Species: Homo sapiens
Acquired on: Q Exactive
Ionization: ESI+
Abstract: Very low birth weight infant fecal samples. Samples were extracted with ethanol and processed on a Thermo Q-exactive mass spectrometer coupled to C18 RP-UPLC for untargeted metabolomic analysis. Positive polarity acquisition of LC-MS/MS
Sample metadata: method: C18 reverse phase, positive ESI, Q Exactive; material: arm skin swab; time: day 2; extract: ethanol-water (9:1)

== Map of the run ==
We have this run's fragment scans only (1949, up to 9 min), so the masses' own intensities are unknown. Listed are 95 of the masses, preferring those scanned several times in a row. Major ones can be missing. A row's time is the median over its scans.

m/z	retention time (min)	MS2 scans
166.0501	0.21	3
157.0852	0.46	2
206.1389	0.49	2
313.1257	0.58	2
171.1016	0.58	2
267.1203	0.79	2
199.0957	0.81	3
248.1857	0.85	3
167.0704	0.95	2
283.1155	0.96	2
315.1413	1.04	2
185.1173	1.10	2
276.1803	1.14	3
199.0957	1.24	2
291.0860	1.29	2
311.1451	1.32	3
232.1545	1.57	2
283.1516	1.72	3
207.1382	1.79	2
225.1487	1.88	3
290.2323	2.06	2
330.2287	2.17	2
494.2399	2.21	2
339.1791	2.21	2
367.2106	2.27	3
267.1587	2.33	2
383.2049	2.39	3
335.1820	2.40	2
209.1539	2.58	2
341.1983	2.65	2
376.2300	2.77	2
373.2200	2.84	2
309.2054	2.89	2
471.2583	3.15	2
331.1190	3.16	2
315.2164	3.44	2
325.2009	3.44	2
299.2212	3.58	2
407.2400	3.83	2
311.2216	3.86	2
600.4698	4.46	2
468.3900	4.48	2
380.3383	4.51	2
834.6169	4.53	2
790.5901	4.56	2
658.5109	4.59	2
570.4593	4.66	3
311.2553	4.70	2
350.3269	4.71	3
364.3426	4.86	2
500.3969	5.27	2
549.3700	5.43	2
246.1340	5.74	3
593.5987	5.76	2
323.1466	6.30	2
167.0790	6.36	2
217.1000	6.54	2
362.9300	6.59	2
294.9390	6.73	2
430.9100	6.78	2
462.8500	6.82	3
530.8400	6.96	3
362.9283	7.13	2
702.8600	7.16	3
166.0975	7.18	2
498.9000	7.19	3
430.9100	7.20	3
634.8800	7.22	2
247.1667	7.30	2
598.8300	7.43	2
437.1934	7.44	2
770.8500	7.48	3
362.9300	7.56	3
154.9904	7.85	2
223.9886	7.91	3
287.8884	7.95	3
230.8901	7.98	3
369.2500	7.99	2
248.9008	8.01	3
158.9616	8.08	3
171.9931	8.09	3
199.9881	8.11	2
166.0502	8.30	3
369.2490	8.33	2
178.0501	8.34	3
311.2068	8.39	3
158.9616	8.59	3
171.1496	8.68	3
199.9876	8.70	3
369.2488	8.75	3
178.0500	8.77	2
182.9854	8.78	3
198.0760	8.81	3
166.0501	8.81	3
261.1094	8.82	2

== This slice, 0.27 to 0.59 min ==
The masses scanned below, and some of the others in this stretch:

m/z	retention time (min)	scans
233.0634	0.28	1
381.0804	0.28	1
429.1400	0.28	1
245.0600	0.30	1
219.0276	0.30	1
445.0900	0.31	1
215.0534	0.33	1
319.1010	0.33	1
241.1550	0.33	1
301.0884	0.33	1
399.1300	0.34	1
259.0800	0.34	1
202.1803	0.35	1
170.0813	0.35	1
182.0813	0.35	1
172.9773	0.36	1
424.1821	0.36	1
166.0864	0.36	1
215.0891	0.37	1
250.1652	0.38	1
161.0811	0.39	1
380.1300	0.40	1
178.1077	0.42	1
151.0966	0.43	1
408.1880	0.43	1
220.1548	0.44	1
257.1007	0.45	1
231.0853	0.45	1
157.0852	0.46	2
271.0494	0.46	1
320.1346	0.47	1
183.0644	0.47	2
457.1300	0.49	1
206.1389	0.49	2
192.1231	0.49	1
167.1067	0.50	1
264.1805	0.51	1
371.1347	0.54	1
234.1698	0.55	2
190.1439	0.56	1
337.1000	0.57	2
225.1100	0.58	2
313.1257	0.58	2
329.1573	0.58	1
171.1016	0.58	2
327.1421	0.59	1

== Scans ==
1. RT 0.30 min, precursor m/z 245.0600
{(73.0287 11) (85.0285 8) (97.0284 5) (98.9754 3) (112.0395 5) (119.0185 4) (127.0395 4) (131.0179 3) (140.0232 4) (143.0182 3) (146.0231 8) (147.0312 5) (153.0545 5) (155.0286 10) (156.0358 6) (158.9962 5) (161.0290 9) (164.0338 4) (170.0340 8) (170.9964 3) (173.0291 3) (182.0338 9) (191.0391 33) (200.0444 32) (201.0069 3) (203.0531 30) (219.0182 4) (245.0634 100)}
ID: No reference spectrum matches. Formula: undetermined. Small ions: 112.0395 C5H6NO2+, 85.0285 C4H5O2+, 73.0287 C3H5O2+.

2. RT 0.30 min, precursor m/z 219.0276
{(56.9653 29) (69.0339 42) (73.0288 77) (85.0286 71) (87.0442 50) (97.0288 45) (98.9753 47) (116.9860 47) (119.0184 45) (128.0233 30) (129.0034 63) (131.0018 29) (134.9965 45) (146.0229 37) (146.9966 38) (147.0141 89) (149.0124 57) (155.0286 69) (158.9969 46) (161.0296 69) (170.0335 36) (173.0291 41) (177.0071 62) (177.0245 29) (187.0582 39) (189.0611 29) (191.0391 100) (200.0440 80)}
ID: Tentative composition C6H12KO6+. A better scan would help confirm this. Much of the strong signal is not assigned to this ion.

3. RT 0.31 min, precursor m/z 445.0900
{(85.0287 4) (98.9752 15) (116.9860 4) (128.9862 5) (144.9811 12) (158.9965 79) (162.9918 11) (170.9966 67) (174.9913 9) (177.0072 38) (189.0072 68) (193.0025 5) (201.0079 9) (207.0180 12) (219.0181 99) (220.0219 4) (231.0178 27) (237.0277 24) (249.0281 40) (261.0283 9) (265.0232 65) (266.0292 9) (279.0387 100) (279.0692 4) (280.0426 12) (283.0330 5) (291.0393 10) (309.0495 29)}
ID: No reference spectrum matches. Tentative formulas, best first: C17H21N2O10S+, score 0.09.

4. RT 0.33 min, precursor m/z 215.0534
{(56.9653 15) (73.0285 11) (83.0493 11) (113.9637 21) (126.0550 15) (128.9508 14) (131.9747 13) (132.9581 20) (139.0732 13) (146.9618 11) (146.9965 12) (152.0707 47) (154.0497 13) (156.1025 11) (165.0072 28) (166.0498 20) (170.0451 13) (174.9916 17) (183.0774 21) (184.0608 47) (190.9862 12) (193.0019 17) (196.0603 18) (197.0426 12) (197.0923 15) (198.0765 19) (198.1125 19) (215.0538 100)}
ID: Tentative composition C7H12NaO6+. This ion alone may not settle the call.

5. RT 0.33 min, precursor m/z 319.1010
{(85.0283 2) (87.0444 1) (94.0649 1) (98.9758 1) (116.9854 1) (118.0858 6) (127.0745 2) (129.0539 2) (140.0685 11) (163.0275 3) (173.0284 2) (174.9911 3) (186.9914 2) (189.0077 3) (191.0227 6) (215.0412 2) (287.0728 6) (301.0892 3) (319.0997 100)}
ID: Tentative composition C11H20NaO9+. A better scan would help confirm this.

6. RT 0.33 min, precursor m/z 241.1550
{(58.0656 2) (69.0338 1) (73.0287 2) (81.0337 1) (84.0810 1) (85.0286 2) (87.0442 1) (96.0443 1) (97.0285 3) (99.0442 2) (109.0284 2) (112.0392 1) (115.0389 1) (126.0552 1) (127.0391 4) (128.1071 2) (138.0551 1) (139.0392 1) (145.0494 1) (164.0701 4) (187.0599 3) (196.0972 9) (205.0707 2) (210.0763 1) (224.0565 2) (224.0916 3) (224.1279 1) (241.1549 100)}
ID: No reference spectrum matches. Formula: undetermined. Precursor loses C2H7N to 196.0972. Small ions: 115.0389 C5H7O3+, 112.0392 C5H6NO2+, 87.0442 C4H7O2+, 85.0286 C4H5O2+, 84.0810 C5H10N+, 73.0287 C3H5O2+, 58.0656 C3H8N+. Possible markers: 84.0810 (lysine or pipecolate immonium).

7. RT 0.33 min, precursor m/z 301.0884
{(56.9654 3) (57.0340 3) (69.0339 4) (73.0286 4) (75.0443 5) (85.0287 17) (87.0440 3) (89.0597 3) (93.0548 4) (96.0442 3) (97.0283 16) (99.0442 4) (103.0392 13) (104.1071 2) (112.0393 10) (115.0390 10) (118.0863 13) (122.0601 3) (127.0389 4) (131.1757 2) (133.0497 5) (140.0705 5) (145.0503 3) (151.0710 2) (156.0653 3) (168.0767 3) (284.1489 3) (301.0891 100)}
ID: The ion is C11H18NaO8+. A better scan would help confirm this.
Annotated peaks: 57.0340 C3H5O+ | 69.0339 C4H5O+ | 73.0286 C3H5O2+ | 75.0443 C3H7O2+ | 85.0287 C4H5O2+ | 87.0440 C4H7O2+ | 89.0597 C4H9O2+ | 93.0548 C3H9O3+ | 97.0283 C5H5O2+ | 99.0442 C5H7O2+ | 103.0392 C4H7O3+ | 115.0390 C5H7O3+ | 127.0389 C6H7O3+ | 133.0497 C5H9O4+ | 145.0503 C6H9O4+ | 301.0891 precursor

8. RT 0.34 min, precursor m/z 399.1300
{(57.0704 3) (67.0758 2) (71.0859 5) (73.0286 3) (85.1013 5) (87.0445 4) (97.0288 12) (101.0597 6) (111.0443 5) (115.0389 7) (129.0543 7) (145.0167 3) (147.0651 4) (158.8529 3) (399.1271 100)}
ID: Tentative composition C16H24NaO10+.
Annotated peaks: 57.0704 C4H9+ | 71.0859 C5H11+ | 73.0286 C3H5O2+ | 85.1013 C6H13+ | 87.0445 C4H7O2+ | 97.0288 C5H5O2+ | 101.0597 C5H9O2+ | 111.0443 C6H7O2+ | 115.0389 C5H7O3+ | 129.0543 C6H9O3+ | 147.0651 C6H11O4+ | 399.1271 precursor

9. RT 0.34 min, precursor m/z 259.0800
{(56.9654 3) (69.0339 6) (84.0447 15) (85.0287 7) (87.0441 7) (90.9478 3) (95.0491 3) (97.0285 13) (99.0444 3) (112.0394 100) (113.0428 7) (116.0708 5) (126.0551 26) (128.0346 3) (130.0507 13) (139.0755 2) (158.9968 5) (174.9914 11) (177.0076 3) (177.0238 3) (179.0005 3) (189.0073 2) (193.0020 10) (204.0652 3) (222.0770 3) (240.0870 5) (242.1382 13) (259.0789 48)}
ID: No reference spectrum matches. Formula: undetermined. Precursor loses C6H10O5 to 97.0285. Small ions: 130.0507 C5H8NO3+, 116.0708 C5H10NO2+, 112.0394 C5H6NO2+, 87.0441 C4H7O2+, 85.0287 C4H5O2+, 84.0447 C4H6NO+.

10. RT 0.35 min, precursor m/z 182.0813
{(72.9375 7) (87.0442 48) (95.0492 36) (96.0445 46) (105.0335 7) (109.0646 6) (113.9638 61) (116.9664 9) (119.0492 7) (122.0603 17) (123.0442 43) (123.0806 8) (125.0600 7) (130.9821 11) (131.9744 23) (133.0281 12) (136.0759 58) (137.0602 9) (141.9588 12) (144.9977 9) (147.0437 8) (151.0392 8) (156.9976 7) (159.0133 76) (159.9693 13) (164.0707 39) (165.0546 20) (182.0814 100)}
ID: Tentative composition C9H12NO3+.
Annotated peaks: 87.0442 C4H7O2+ (loss of C5H5NO) | 95.0492 C6H7O+ (loss of C3H5NO2) | 96.0445 C5H6NO+ (loss of C4H6O2) | 105.0335 C7H5O+ (loss of C2H7NO2) | 109.0646 C7H9O+ (loss of C2H3NO2) | 119.0492 C8H7O+ (loss of CH5NO2) | 122.0603 C7H8NO+ (loss of C2H4O2) | 123.0442 C7H7O2+ (loss of C2H5NO) | 125.0600 C7H9O2+ (loss of C2H3NO) | 133.0281 C8H5O2+ | 136.0759 C8H10NO+ (loss of CH2O2) | 137.0602 C8H9O2+ (loss of CH3NO) | 147.0437 C9H7O2+ (loss of H2O + NH3) | 151.0392 C8H7O3+ (loss of CH5N) | 164.0707 C9H10NO2+ (loss of H2O) | 165.0546 C9H9O3+ (loss of NH3) | 182.0814 precursor

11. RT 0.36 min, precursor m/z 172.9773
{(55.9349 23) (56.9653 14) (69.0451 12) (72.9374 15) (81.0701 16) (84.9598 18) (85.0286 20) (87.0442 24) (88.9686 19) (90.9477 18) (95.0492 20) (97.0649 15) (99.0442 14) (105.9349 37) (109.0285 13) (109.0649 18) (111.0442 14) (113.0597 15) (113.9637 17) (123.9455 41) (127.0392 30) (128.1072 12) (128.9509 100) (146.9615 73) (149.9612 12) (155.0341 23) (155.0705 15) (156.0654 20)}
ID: Reads as iron adduct ion (FeC4H7NO3+).

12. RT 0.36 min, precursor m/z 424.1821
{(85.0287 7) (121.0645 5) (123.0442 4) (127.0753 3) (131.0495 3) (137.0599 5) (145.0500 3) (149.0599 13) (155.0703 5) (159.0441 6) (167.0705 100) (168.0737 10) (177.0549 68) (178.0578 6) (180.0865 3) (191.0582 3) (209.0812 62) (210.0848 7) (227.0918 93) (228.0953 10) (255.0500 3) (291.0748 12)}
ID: C17H30NO11+; most likely C17H26O11 as [M+NH4]+. No structure assigned.
Ranked candidates for C17H26O11 [M+NH4]+: COc1cc(C(O)C(O)CO)cc(OC)c1OC1OC(CO)C(O)C(O)C1O, p=0.15 | COc1cc(C(O)C(CO)OC2OC(CO)C(O)C(O)C2O)cc(OC)c1O, p=0.13 | COc1cc(C(OC2OC(CO)C(O)C(O)C2O)C(O)CO)cc(OC)c1O, p=0.12 | COc1cc(C(O)C(O)COC2OC(CO)C(O)C(O)C2O)cc(OC)c1O, p=0.03 | none of these, p=0.57
Annotated peaks: 85.0287 C4H5O2+ | 121.0645 C8H9O+ | 123.0442 C7H7O2+ | 137.0599 C8H9O2+ | 149.0599 C9H9O2+ | 155.0703 C8H11O3+ | 159.0441 C10H7O2+ | 167.0705 C9H11O3+ | 177.0549 C10H9O3+ | 209.0812 C11H13O4+ | 227.0918 C11H15O5+ | 291.0748 C14H13NO6+•

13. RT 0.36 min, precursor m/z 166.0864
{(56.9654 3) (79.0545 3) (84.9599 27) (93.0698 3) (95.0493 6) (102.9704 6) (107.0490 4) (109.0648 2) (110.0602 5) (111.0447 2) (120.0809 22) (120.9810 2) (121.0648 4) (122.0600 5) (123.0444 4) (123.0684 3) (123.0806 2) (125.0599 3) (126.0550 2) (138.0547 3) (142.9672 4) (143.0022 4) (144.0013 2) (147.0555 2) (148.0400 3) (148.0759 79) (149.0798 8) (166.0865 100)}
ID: C9H12NO2+; most likely C9H11NO2 as [M+H]+. No structure assigned.
Annotated peaks: 95.0493 C6H7O+ (loss of C3H5NO) | 107.0490 C7H7O+ (loss of C2H5NO) | 110.0602 C6H8NO+ (loss of C3H4O) | 120.0809 C8H10N+ (loss of CH2O2) | 121.0648 C8H9O+ (loss of CH3NO) | 122.0600 C7H8NO+ (loss of C2H4O) | 123.0444 C7H7O2+ (loss of C2H5N) | 148.0759 C9H10NO+ (loss of H2O) | 166.0865 precursor

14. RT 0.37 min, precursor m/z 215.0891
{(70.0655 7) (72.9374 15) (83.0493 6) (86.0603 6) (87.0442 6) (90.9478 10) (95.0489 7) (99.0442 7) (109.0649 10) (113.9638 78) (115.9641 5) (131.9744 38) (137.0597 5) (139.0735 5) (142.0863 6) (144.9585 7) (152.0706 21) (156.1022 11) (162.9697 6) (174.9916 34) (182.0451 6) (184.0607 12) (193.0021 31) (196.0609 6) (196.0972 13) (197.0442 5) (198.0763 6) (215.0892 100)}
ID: Tentative composition C8H16NaO5+. This ion alone may not settle the call. Much of the strong signal is not assigned to this ion.

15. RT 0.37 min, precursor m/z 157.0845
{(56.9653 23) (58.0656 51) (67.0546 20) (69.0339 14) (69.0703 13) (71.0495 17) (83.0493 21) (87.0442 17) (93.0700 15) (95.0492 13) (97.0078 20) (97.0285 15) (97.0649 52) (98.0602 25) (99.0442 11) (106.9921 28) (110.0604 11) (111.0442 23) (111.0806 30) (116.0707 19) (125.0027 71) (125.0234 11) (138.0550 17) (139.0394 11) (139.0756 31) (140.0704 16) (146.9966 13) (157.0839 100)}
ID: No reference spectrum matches. Formula: undetermined. Small ions: 116.0707 C5H10NO2+, 93.0700 C7H9+, 87.0442 C4H7O2+, 69.0703 C5H9+, 67.0546 C5H7+.

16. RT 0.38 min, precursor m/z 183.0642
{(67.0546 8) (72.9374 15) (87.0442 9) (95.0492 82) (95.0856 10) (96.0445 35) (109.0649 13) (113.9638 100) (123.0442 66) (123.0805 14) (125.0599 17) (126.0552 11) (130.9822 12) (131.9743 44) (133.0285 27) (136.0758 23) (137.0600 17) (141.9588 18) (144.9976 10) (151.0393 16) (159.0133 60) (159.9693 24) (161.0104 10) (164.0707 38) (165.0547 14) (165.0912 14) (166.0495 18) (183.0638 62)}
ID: Tentative composition C7H12NaO4+. This ion alone may not settle the call. Much of the strong signal is not assigned to this ion.

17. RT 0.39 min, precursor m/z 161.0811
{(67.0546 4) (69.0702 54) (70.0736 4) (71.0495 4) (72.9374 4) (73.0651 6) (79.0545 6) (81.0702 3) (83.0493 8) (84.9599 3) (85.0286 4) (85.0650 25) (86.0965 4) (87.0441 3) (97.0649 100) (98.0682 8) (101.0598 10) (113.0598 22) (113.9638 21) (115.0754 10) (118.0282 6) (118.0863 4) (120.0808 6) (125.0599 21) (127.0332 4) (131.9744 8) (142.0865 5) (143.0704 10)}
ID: The ion is C7H13O4+.
Annotated peaks: 67.0546 C5H7+ (loss of C2H6O4) | 69.0702 C5H9+ (loss of C2H4O4) | 73.0651 C4H9O+ (loss of C3H4O3) | 79.0545 C6H7+ | 83.0493 C5H7O+ (loss of C2H6O3) | 85.0650 C5H9O+ (loss of C2H4O3) | 97.0649 C6H9O+ (loss of CH2O2 + H2O) | 101.0598 C5H9O2+ (loss of C2H4O2) | 113.0598 C6H9O2+ (loss of CH4O2) | 115.0754 C6H11O2+ (loss of CH2O2) | 125.0599 C7H9O2+ (loss of 2 H2O) | 143.0704 C7H11O3+ (loss of H2O)

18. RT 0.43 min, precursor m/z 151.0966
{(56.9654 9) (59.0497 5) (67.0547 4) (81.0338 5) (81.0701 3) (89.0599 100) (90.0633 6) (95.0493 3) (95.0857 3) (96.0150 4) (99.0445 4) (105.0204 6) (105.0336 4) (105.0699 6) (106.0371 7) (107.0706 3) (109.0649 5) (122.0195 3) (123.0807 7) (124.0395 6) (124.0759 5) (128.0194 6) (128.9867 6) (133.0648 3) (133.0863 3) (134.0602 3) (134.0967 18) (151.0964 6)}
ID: C6H15O4+; most likely C6H14O4 as [M+H]+. No structure assigned.
Ranked candidates for C6H14O4 [M+H]+: Triethylene glycol, OCCOCCOCCO, p=0.46 | none of these, p=0.54
Annotated peaks: 59.0497 C3H7O+ (loss of C3H8O3) | 81.0338 C5H5O+ | 89.0599 C4H9O2+ (loss of C2H6O2) | 151.0964 precursor

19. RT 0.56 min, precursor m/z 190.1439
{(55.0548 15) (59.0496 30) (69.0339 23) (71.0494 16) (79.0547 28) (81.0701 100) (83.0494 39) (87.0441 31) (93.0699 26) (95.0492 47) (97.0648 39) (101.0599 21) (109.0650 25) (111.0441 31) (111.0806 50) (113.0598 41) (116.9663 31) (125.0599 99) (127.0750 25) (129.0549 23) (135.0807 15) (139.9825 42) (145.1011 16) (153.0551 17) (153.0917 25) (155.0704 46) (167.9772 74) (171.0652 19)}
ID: C9H20NO3+; most likely C9H16O3 as [M+NH4]+. No structure assigned.
Annotated peaks: 55.0548 C4H7+ | 59.0496 C3H7O+ | 69.0339 C4H5O+ | 71.0494 C4H7O+ | 79.0547 C6H7+ | 81.0701 C6H9+ | 83.0494 C5H7O+ | 87.0441 C4H7O2+ | 93.0699 C7H9+ | 95.0492 C6H7O+ | 97.0648 C6H9O+ | 101.0599 C5H9O2+ (loss of C4H11NO) | 109.0650 C7H9O+ | 111.0806 C7H11O+ | 113.0598 C6H9O2+ | 127.0750 C7H11O2+

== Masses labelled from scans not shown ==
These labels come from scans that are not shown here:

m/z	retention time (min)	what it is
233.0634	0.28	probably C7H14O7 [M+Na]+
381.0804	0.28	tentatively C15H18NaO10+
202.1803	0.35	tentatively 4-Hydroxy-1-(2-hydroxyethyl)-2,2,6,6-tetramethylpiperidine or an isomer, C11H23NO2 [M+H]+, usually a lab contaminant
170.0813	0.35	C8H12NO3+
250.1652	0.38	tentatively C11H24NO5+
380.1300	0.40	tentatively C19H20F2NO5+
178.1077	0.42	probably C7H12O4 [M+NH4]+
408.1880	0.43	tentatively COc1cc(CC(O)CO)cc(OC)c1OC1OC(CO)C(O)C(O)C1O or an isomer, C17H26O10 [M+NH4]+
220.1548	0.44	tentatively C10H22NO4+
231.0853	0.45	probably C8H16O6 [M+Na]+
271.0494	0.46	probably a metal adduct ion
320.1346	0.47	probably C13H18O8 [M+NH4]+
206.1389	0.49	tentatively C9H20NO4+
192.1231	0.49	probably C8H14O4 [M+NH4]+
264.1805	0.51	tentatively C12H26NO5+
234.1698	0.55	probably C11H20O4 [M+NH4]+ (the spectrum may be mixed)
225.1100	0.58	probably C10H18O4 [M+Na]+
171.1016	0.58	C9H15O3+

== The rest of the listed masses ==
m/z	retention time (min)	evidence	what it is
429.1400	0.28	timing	probably [M+Na]+ of the molecule that gives 424.1821 (C17H26O11)
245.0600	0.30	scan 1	unknown
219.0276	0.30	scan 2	tentatively C6H12KO6+ (the spectrum may be mixed)
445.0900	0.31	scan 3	unknown
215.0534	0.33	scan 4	tentatively C7H12NaO6+
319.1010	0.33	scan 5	tentatively C11H20NaO9+
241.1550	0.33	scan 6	unknown
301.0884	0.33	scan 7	probably C11H18NaO8+
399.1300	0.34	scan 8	tentatively C16H24NaO10+
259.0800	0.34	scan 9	unknown
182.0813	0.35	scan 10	tentatively C9H12NO3+
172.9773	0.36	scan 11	probably an iron adduct ion
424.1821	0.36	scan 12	probably C17H26O11 [M+NH4]+
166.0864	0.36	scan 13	probably C9H11NO2 [M+H]+
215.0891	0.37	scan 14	tentatively C8H16NaO5+ (the spectrum may be mixed)
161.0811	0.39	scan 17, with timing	probably [M+H]+ of the molecule that gives 178.1077 (C7H12O4)
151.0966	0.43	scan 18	probably C6H14O4 [M+H]+
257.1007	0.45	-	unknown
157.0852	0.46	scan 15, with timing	probably [M+H-H2O]+ of the molecule that gives 192.1231 (C8H14O4)
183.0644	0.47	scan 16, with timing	probably [M+Na]+ of the molecule that gives 178.1077 (C7H12O4)
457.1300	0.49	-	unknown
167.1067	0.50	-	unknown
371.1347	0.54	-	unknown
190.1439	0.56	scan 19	probably C9H16O3 [M+NH4]+
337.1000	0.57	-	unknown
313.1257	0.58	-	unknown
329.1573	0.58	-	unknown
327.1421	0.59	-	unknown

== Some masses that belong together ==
- At 0.36 min, 2 masses probably come from one molecule, C17H26O11: 424.1821 [M+NH4]+ and 429.1400 [M+Na]+.
- At 0.42 min, 3 masses probably come from one molecule, C7H12O4: 178.1077 [M+NH4]+, 161.0811 [M+H]+ and 183.0644 [M+Na]+.
- At 0.49 min, 2 masses probably come from one molecule, C8H14O4: 192.1231 [M+NH4]+ and 157.0852 [M+H-H2O]+.